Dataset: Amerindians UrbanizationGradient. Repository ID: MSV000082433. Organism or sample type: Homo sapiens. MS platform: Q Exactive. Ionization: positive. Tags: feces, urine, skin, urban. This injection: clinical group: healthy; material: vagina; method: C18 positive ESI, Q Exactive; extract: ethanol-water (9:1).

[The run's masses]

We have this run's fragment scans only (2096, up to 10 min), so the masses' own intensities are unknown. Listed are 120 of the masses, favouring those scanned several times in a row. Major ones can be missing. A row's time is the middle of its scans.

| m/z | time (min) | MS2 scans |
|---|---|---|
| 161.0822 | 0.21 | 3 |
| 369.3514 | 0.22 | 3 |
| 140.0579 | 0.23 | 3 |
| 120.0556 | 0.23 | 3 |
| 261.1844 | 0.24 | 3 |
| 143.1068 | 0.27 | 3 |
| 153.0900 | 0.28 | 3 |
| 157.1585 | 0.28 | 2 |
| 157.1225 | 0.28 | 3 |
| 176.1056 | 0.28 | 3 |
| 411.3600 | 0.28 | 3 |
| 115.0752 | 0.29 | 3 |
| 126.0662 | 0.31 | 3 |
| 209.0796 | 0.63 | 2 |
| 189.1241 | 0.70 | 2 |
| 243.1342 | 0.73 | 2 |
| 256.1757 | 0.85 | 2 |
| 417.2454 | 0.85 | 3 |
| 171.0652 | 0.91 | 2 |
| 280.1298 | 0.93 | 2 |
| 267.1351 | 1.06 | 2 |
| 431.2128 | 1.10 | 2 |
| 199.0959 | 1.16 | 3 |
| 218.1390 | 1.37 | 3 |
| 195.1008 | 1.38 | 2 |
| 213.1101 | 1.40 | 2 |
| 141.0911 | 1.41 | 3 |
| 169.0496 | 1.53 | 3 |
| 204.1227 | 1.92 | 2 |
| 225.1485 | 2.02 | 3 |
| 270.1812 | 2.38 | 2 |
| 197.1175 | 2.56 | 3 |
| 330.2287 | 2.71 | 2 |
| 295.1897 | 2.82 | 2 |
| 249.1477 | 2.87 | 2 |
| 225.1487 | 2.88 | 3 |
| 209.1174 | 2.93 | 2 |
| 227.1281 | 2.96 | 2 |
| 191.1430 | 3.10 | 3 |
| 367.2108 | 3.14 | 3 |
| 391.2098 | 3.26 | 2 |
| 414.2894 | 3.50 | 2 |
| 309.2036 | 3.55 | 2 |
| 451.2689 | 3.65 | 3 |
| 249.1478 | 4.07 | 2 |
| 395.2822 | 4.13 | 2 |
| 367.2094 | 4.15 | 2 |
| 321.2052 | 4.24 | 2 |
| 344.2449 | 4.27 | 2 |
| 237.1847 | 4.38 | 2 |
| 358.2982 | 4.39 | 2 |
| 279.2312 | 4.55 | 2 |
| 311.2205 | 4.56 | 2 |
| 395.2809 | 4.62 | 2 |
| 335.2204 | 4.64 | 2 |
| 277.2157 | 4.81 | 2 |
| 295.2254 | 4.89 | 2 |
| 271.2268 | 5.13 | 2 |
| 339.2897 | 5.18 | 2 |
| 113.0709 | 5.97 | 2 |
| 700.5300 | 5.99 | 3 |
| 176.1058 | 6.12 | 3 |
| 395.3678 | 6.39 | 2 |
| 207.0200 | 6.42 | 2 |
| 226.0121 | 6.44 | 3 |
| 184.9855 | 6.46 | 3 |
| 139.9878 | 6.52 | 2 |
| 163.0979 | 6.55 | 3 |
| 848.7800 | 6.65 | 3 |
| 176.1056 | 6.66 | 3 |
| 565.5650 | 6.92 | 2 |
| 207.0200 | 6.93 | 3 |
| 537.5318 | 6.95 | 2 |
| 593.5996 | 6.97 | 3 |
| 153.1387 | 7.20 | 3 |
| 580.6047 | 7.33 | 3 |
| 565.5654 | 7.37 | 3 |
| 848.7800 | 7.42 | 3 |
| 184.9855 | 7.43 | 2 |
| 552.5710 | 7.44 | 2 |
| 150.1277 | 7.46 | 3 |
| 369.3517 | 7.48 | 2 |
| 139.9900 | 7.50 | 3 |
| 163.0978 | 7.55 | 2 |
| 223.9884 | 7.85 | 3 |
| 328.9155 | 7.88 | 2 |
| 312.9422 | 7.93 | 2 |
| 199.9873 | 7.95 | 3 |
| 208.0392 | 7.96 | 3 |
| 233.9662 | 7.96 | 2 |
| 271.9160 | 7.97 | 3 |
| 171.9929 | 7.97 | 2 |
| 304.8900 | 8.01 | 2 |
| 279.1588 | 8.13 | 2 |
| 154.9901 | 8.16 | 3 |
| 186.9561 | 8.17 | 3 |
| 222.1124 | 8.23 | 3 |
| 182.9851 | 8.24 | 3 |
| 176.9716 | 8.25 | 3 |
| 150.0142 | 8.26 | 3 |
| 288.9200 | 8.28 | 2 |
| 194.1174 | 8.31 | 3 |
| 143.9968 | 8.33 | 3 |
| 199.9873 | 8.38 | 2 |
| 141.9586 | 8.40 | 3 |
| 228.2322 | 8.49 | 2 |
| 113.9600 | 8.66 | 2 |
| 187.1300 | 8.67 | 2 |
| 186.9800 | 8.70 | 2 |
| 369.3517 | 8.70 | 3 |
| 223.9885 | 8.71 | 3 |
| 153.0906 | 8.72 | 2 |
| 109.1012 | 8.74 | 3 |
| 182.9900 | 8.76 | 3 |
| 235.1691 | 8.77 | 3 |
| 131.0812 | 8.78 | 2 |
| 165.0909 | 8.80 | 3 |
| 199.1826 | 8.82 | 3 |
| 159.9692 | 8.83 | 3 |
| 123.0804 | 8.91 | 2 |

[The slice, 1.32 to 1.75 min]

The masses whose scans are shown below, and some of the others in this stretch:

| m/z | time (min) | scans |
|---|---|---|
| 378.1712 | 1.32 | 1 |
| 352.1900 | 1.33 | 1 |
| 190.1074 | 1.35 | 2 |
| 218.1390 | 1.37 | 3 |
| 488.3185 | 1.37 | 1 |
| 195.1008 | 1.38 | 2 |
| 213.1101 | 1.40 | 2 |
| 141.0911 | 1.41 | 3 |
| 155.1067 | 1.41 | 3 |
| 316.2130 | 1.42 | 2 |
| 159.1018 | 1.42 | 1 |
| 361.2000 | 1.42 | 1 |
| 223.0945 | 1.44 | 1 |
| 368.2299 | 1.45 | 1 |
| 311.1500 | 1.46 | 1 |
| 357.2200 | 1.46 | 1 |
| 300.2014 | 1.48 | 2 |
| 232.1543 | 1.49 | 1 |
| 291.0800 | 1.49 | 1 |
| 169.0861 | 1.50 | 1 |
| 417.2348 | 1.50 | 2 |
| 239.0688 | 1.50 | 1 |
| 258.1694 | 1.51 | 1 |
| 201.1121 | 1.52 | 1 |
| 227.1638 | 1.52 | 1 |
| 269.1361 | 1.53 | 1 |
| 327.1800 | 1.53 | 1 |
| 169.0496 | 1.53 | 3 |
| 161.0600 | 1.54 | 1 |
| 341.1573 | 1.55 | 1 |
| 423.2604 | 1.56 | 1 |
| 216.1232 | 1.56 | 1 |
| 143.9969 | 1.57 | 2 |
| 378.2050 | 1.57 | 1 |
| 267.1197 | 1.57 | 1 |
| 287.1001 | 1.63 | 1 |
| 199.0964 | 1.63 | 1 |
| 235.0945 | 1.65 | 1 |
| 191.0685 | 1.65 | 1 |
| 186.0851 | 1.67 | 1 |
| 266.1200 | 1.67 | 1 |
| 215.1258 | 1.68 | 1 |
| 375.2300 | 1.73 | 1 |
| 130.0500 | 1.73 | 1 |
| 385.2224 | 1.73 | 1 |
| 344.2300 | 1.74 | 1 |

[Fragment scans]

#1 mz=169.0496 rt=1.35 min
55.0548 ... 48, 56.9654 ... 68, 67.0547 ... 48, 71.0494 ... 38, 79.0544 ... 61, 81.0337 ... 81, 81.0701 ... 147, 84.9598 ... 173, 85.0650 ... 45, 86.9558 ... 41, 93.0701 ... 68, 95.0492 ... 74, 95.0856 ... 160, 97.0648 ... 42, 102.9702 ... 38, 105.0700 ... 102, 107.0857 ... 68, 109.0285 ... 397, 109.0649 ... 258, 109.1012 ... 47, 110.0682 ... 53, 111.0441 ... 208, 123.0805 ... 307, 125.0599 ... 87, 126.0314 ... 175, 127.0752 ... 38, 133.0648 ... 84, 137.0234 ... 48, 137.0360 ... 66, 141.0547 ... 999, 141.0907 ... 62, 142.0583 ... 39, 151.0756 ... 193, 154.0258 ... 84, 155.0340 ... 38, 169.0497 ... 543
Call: C8H9O4+; most likely C8H8O4 as [M+H]+. No structure assigned. Estimated probability 0.95.
Candidates for C8H8O4 [M+H]+, with the chance of each: 2,6-Dimethoxyquinone, COC1=CC(=O)C=C(OC)C1=O (0.18); 2,5-Dimethoxy-1,4-benzoquinone, COC1=CC(=O)C(OC)=CC1=O (0.14); 4,5-dimethoxycyclohexa-3,5-diene-1,2-dione, COC1=CC(=O)C(=O)C=C1OC (0.05); 3,5-dimethoxycyclohexa-3,5-diene-1,2-dione, COC1=CC(=O)C(=O)C(OC)=C1 (0.04); none of these (0.59)
Fragment ions: 55.0548 C4H7+; 67.0547 C5H7+; 79.0544 C6H7+; 81.0337 C5H5O+; 81.0701 C6H9+; 85.0650 C5H9O+; 95.0492 C6H7O+; 97.0648 C6H9O+; 109.0285 C6H5O2+; 111.0441 C6H7O2+; 125.0599 C7H9O2+; 126.0314 C6H6O3+•; 137.0234 C7H5O3+; 141.0547 C7H9O3+; 169.0497 C8H9O4+ (precursor)

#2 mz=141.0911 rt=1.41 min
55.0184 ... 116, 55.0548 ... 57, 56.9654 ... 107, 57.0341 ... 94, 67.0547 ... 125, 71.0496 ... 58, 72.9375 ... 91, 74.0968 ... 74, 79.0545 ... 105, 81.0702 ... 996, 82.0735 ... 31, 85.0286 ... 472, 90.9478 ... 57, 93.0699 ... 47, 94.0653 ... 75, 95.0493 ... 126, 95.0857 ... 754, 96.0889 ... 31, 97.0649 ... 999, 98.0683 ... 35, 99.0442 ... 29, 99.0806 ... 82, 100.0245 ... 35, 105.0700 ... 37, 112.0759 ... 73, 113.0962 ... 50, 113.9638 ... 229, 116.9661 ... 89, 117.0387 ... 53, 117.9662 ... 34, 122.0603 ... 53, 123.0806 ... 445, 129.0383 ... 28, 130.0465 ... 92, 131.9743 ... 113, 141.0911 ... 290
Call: Composition C8H13O2+; not identified further. Estimated probability 1.00.
Fragment ions: 55.0184 C3H3O+; 55.0548 C4H7+; 57.0341 C3H5O+; 67.0547 C5H7+; 71.0496 C4H7O+; 79.0545 C6H7+; 81.0702 C6H9+; 85.0286 C4H5O2+; 93.0699 C7H9+; 95.0493 C6H7O+; 95.0857 C7H11+; 97.0649 C6H9O+; 99.0806 C6H11O+; 113.0962 C7H13O+; 141.0911 C8H13O2+ (precursor)

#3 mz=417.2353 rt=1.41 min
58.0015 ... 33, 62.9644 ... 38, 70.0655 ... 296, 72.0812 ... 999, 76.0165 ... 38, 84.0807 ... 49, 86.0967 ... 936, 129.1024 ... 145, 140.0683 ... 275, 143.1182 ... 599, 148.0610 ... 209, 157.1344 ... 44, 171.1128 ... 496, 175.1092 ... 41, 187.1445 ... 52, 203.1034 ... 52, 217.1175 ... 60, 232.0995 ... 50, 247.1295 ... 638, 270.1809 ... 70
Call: C18H33N4O7+; most likely C18H32N4O7 as [M+H]+. No structure assigned. Estimated probability 0.98. Likely class: Polypeptides.
Candidates for C18H32N4O7 [M+H]+, with the chance of each: CC(C)CC(NC(=O)CN)C(=O)NC(C(=O)NC(CCC(=O)O)C(=O)O)C(C)C (in silico) (0.10); CCC(C)C(NC(=O)CN)C(=O)NC(C(=O)NC(CCC(=O)O)C(=O)O)C(C)C (in silico) (0.03); none of these (0.87)
Fragment ions: 70.0655 C4H8N+; 72.0812 C4H10N+; 84.0807 C5H10N+; 86.0967 C5H12N+; 129.1024 C6H13N2O+; 143.1182 C7H15N2O+; 148.0610 C5H10NO4+; 157.1344 C8H17N2O+; 171.1128 C8H15N2O2+; 187.1445 C9H19N2O2+; 203.1034 C8H15N2O4+; 217.1175 C9H17N2O4+; 247.1295 C10H19N2O5+; 270.1809 C13H24N3O3+

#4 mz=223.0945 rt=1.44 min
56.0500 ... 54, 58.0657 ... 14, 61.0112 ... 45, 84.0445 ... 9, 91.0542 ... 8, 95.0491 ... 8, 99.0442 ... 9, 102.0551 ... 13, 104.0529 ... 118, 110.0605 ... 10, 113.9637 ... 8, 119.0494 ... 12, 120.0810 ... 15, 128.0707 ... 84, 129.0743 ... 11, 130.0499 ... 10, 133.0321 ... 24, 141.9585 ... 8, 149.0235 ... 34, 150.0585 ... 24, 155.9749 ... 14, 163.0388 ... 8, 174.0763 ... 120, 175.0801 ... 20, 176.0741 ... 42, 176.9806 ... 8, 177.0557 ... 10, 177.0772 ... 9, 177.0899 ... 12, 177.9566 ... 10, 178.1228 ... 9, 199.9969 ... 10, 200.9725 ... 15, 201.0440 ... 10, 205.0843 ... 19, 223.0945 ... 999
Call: Neutral losses: H2O to 205.0843, CH2O2 to 177.0899. Low-mass fragments fit 120.0810 C8H10N+, 102.0551 C4H8NO2+, 91.0542 C7H7+, 84.0445 C4H6NO+, 58.0657 C3H8N+, 56.0500 C3H6N+.

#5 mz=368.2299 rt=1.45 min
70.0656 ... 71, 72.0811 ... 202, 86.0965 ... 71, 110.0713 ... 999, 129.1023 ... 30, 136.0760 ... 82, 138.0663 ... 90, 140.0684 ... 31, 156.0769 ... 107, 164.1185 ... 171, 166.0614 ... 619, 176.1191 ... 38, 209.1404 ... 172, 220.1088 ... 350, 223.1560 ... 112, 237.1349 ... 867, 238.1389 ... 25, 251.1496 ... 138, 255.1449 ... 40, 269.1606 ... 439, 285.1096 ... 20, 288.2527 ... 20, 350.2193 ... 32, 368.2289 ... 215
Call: Tentatively CC(C)CC(NC(=O)C(Cc1cnc[nH]1)NC(=O)C(N)C(C)C)C(=O)O or a related isomer (C17H29N5O4, [M+H]+). Estimated probability 0.52. Likely class: Polypeptides.
Candidates for C17H29N5O4 [M+H]+, with the chance of each: CCC(C)C(NC(=O)C(Cc1cnc[nH]1)NC(=O)C(N)C(C)C)C(=O)O (0.12); CC(C)CC(NC(=O)C(Cc1cnc[nH]1)NC(=O)C(N)C(C)C)C(=O)O (0.12); none of these (0.76)
Fragment ions: 70.0656 C4H8N+; 72.0811 C4H10N+; 86.0965 C5H12N+; 110.0713 C5H8N3+; 136.0760 C8H10NO+; 138.0663 C6H8N3O+; 156.0769 C6H10N3O2+; 164.1185 C9H14N3+; 166.0614 C7H8N3O2+; 209.1404 C10H17N4O+; 220.1088 C11H14N3O2+; 223.1560 C11H19N4O+; 237.1349 C11H17N4O2+; 251.1496 C12H19N4O2+; 269.1606 C12H21N4O3+; 368.2289 C17H30N5O4+ (precursor)

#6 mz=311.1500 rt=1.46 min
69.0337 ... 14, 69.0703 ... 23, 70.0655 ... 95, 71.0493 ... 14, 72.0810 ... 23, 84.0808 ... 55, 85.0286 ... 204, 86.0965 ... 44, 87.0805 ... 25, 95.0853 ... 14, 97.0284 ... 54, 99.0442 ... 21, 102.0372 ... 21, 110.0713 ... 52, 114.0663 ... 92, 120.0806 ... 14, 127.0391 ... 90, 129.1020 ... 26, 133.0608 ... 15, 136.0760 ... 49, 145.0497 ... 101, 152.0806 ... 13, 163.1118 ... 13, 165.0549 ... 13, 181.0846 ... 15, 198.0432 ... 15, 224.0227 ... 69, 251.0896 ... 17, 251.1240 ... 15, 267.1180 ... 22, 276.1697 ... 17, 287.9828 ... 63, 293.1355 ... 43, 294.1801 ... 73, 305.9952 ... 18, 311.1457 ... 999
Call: Low-mass fragments fit 120.0806 C8H10N+, 95.0853 C7H11+, 86.0965 C5H12N+, 85.0286 C4H5O2+, 84.0808 C5H10N+, 72.0810 C4H10N+, 70.0655 C4H8N+, 69.0703 C5H9+. Possible markers: 86.0965 (leucine or isoleucine immonium), 84.0808 (lysine or pipecolate immonium), 70.0655 (proline immonium).

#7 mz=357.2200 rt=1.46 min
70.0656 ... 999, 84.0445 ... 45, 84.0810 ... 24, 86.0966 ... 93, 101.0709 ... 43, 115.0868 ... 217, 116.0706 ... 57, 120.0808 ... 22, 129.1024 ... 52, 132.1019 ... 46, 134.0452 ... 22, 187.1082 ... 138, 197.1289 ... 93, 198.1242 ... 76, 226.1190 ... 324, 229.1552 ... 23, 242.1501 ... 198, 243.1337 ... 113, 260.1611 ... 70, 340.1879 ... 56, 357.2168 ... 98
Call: Low-mass fragments fit 116.0706 C5H10NO2+, 115.0868 C5H11N2O+, 86.0966 C5H12N+, 70.0656 C4H8N+. Possible markers: 70.0656 (proline immonium).

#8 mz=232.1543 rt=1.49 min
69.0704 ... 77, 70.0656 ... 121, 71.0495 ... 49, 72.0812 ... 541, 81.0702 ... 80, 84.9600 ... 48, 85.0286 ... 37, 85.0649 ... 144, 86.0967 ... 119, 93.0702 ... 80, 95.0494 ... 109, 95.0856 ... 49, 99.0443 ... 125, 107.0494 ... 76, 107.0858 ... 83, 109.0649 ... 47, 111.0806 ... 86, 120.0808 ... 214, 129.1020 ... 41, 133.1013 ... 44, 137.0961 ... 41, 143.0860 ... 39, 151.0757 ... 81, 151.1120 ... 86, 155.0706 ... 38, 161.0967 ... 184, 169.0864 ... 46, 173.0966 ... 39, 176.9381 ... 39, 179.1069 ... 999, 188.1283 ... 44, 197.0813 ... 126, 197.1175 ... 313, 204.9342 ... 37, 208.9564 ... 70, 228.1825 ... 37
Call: Composition C11H22NO4+; not identified further. A better scan would help confirm this. Estimated probability 0.98.
Fragment ions: 69.0704 C5H9+; 71.0495 C4H7O+; 81.0702 C6H9+; 85.0649 C5H9O+; 93.0702 C7H9+; 95.0494 C6H7O+; 95.0856 C7H11+; 99.0443 C5H7O2+; 107.0494 C7H7O+; 107.0858 C8H11+; 109.0649 C7H9O+; 111.0806 C7H11O+; 137.0961 C9H13O+; 151.0757 C9H11O2+; 151.1120 C10H15O+; 161.0967 C11H13O+; 169.0864 C9H13O3+; 179.1069 C11H15O2+; 188.1283 C9H18NO3+; 197.1175 C11H17O3+

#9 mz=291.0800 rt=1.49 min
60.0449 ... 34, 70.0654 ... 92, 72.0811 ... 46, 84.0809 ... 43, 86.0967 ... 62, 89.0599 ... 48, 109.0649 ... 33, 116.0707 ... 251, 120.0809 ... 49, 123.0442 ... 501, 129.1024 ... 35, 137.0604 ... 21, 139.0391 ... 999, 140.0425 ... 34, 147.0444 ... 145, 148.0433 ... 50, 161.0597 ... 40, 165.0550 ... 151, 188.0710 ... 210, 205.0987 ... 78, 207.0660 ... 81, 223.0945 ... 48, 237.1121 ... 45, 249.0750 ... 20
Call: Tentative formulas, best first: C14H15N2O3S+, score 0.71. If right, neutral C14H14N2O3S, [M+H]+. Under C14H15N2O3S+: assigned ions: 205.0987 C11H13N2O2+, 188.0710 C11H10NO2+, 165.0550 C9H9O3+, 148.0433 C5H10NO2S+, 147.0444 C9H7O2+, 139.0391 C7H7O3+, 123.0442 C7H7O2+, 120.0809 C8H10N+, 116.0707 C5H10NO2+, 84.0809 C5H10N+, 72.0811 C4H10N+, 70.0654 C4H8N+.

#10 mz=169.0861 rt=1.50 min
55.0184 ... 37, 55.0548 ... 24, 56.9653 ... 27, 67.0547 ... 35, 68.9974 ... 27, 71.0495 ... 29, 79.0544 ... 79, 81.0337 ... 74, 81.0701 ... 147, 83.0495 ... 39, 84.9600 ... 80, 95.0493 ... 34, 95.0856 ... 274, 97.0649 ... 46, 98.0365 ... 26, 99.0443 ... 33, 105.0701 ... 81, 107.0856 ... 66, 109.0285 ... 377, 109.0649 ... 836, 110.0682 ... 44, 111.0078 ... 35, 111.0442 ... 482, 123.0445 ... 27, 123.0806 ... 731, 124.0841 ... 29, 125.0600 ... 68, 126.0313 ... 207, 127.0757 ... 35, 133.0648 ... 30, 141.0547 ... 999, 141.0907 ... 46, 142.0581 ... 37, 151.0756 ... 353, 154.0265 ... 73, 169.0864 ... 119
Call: Composition C9H13O3+; not identified further. Estimated probability 1.00.
Fragment ions: 79.0544 C6H7+; 81.0337 C5H5O+; 81.0701 C6H9+; 95.0856 C7H11+; 97.0649 C6H9O+; 105.0701 C8H9+; 107.0856 C8H11+; 109.0285 C6H5O2+; 109.0649 C7H9O+; 111.0442 C6H7O2+; 125.0600 C7H9O2+; 126.0313 C6H6O3+•; 141.0547 C7H9O3+; 141.0907 C8H13O2+; 151.0756 C9H11O2+; 169.0864 C9H13O3+ (precursor)

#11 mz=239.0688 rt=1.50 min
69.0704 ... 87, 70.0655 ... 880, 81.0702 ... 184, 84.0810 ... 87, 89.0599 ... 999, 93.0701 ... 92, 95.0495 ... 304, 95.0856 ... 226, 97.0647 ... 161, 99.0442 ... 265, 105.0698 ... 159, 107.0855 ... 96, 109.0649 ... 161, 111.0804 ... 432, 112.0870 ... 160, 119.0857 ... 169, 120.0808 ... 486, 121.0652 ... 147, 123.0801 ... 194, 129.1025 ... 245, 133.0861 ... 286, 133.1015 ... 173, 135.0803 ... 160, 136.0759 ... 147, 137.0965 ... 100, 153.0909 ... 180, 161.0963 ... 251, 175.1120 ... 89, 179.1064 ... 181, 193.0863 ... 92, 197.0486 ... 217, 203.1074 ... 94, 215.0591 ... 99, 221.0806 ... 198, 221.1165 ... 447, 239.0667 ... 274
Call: Low-mass fragments fit 121.0652 C8H9O+, 120.0808 C8H10N+, 119.0857 C9H11+, 105.0698 C8H9+, 95.0856 C7H11+, 95.0495 C6H7O+, 93.0701 C7H9+, 89.0599 C4H9O2+, 84.0810 C5H10N+, 81.0702 C6H9+, 70.0655 C4H8N+, 69.0704 C5H9+. Possible markers: 120.0808 (phenylalanine immonium), 89.0599 (polyethylene glycol unit), 70.0655 (proline immonium).

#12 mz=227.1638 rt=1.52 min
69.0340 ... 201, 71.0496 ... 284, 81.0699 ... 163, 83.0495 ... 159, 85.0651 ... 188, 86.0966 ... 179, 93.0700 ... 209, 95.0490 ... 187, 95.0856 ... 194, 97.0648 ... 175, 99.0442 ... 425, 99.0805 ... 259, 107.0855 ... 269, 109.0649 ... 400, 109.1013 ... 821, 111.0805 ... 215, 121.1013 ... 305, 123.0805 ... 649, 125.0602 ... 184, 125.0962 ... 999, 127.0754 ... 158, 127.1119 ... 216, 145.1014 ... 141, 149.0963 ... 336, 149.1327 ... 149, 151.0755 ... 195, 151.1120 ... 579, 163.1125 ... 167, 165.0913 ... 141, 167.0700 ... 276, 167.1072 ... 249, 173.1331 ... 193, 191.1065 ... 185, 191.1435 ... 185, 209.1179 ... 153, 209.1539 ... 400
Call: Neutral losses: H2O to 209.1539, 2 H2O to 191.1435, 3 H2O to 173.1331. Low-mass fragments fit 149.1327 C11H17+, 125.0602 C7H9O2+, 109.1013 C8H13+, 107.0855 C8H11+, 95.0856 C7H11+, 93.0700 C7H9+, 85.0651 C5H9O+, 83.0495 C5H7O+, 81.0699 C6H9+, 71.0496 C4H7O+, 69.0340 C4H5O+.

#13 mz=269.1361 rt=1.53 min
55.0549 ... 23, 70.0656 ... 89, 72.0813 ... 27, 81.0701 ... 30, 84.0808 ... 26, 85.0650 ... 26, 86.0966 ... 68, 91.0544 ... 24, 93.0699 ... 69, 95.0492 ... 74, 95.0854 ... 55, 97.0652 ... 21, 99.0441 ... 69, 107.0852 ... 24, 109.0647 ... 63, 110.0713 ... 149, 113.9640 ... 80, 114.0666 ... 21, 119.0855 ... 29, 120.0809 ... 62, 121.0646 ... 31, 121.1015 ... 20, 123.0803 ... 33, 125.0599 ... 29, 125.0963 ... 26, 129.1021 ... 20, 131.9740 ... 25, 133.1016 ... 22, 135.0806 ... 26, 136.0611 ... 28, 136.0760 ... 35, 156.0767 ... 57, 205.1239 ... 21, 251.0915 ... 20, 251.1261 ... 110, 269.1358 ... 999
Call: Neutral losses: H2O to 251.1261. Low-mass fragments fit 120.0809 C8H10N+, 119.0855 C9H11+, 107.0852 C8H11+, 97.0652 C6H9O+, 95.0854 C7H11+, 93.0699 C7H9+, 91.0544 C7H7+, 86.0966 C5H12N+, 84.0808 C5H10N+, 81.0701 C6H9+, 72.0813 C4H10N+, 70.0656 C4H8N+, 55.0549 C4H7+. Possible markers: 120.0809 (phenylalanine immonium), 91.0544 (benzyl or tropylium), 86.0966 (leucine or isoleucine immonium).

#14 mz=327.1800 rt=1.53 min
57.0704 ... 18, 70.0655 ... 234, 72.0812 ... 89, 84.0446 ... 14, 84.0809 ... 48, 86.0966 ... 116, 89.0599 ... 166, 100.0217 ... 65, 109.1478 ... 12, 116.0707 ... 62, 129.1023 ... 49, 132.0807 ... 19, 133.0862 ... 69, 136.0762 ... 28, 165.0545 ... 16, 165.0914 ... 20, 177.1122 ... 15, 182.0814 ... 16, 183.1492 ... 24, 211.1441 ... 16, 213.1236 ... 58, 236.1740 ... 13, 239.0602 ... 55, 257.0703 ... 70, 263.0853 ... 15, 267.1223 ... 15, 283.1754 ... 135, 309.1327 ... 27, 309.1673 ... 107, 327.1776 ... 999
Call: Low-mass fragments fit 136.0762 C8H10NO+, 132.0807 C9H10N+, 116.0707 C5H10NO2+, 89.0599 C4H9O2+, 86.0966 C5H12N+, 84.0809 C5H10N+, 84.0446 C4H6NO+, 72.0812 C4H10N+, 70.0655 C4H8N+, 57.0704 C4H9+. Possible markers: 89.0599 (polyethylene glycol unit), 86.0966 (leucine or isoleucine immonium), 84.0809 (lysine or pipecolate immonium).

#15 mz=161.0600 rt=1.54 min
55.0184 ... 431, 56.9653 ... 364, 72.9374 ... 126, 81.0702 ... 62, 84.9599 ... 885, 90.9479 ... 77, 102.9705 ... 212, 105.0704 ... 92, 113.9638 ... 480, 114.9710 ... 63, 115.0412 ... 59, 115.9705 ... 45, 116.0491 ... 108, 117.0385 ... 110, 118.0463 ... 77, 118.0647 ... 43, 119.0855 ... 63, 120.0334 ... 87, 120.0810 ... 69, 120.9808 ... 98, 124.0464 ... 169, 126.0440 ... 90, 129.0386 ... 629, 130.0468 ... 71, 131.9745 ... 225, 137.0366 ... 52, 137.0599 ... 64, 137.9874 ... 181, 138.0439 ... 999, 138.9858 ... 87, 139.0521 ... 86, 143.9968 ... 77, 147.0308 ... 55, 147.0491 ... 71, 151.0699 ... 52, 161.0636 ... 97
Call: Tentative composition C10H9O2+. This spectrum alone may not be enough to confirm it. Some main peaks are unassigned, so the spectrum may be mixed.

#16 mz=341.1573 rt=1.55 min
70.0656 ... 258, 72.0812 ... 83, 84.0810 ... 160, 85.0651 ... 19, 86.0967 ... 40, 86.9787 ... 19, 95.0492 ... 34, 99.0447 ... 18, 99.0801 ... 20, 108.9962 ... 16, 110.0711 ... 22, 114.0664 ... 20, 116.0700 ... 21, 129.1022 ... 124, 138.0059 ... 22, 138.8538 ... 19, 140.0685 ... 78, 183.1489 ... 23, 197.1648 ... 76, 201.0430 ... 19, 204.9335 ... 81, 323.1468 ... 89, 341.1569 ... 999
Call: Tentative formulas, best first: C13H21N6O5+, score 0.27. Neutral losses: H2O to 323.1468. Low-mass fragments fit 116.0700 C5H10NO2+, 110.0711 C5H8N3+, 99.0447 C5H7O2+, 86.0967 C5H12N+, 85.0651 C5H9O+, 84.0810 C5H10N+, 72.0812 C4H10N+, 70.0656 C4H8N+. Possible markers: 86.0967 (leucine or isoleucine immonium), 84.0810 (lysine or pipecolate immonium), 70.0656 (proline immonium).

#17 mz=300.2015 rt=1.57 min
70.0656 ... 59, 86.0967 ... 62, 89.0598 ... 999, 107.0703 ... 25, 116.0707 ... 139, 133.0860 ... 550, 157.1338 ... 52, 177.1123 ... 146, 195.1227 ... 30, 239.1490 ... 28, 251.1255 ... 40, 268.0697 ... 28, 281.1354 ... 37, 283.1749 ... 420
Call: Hexaethylene glycol, OCCOCCOCCOCCOCCOCCO; C12H26O7, [M+NH4]+. No standard was run. Estimated probability 0.92. Likely class: Organooxygen compounds.
Candidates for C12H26O7 [M+NH4]+, with the chance of each: Hexaethylene glycol, OCCOCCOCCOCCOCCOCCO (0.92); none of these (0.08)
Fragment ions: 89.0598 C4H9O2+ from *CCOCCO; 283.1749 C12H27O7+

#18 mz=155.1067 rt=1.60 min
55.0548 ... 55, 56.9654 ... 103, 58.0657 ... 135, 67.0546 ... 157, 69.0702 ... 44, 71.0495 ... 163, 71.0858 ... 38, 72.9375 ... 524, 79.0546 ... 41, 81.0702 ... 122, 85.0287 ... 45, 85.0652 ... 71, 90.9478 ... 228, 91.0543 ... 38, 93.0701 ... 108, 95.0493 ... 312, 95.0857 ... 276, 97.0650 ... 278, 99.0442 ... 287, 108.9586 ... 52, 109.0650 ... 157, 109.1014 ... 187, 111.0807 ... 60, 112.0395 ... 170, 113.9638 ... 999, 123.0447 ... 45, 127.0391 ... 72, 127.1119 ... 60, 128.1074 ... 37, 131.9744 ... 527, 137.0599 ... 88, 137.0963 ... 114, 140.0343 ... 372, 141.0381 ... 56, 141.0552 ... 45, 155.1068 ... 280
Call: C9H15O2+; most likely C9H14O2 as [M+H]+. No structure assigned. Some main peaks are unassigned, so the spectrum may be mixed.

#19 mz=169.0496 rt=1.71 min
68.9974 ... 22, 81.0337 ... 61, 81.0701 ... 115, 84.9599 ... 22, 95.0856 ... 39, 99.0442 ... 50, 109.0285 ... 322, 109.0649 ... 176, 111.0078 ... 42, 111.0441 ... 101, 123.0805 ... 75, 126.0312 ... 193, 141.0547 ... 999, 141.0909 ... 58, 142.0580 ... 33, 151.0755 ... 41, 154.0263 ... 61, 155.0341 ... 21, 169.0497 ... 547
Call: C8H9O4+; most likely C8H8O4 as [M+H]+. No structure assigned. Estimated probability 0.82.
Fragment ions: 81.0337 C5H5O+; 81.0701 C6H9+; 99.0442 C5H7O2+; 109.0285 C6H5O2+; 111.0078 C5H3O3+; 111.0441 C6H7O2+; 126.0312 C6H6O3+•; 141.0547 C7H9O3+; 169.0497 C8H9O4+ (precursor)

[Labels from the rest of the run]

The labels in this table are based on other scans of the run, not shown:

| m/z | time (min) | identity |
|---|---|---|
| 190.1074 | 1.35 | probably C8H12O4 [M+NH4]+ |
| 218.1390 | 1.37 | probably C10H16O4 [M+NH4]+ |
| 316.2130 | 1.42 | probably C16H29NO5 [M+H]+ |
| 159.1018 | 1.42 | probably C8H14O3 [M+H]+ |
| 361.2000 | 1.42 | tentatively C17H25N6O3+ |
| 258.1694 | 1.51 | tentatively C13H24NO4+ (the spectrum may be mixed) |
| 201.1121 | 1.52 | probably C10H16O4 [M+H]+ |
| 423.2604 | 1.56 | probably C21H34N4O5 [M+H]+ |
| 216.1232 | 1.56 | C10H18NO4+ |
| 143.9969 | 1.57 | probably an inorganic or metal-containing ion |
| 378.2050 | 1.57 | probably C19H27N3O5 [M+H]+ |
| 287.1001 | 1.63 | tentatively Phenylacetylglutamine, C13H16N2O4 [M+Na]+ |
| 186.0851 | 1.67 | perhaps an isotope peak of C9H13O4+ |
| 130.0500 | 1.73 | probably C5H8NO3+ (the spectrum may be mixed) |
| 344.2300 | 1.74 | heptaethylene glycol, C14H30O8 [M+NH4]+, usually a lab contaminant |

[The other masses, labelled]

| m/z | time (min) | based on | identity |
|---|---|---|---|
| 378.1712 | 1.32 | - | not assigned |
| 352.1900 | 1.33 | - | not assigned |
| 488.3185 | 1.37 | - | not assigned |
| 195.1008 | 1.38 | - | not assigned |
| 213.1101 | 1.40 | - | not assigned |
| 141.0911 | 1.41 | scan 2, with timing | probably [M+H-H2O]+ of the molecule that gives 159.1018 (C8H14O3) |
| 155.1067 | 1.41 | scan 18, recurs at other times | probably C9H14O2 [M+H]+ (the spectrum may be mixed) (perhaps background, or a peak's tail) |
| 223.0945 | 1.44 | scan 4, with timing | probably [M+Na]+ of the molecule that gives 201.1121 (C10H16O4) |
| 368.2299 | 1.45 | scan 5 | tentatively CC(C)CC(NC(=O)C(Cc1cnc[nH]1)NC(=O)C(N)C(C)C)C(=O)O or an isomer, C17H29N5O4 [M+H]+ |
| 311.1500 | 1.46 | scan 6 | not assigned |
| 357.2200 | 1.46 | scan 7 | not assigned |
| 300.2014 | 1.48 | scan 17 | Hexaethylene glycol, C12H26O7 [M+NH4]+, usually a lab contaminant |
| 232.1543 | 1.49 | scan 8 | probably C11H22NO4+ |
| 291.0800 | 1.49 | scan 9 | not assigned |
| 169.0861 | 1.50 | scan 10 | C9H13O3+ |
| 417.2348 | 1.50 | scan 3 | probably C18H32N4O7 [M+H]+ |
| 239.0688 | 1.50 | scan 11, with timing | probably [M+K]+ of the molecule that gives 201.1121 (C10H16O4) |
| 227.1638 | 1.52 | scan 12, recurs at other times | not assigned (perhaps background, or a peak's tail) |
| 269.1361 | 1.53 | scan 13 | not assigned |
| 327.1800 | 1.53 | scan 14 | not assigned |
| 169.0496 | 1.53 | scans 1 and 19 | probably C8H8O4 [M+H]+ |
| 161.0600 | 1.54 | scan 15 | tentatively C10H9O2+ (the spectrum may be mixed) |
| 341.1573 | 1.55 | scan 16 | not assigned |
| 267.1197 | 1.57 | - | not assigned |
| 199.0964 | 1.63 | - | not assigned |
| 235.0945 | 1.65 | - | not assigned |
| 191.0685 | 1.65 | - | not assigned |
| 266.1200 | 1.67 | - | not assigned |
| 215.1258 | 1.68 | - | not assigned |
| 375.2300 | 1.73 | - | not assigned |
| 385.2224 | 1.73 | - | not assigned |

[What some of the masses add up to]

- At 1.42 min, 2 masses probably come from one molecule, C8H14O3: 159.1018 [M+H]+ and 141.0911 [M+H-H2O]+.
- At 1.52 min, 3 masses probably come from one molecule, C10H16O4: 201.1121 [M+H]+, 223.0945 [M+Na]+ and 239.0688 [M+K]+.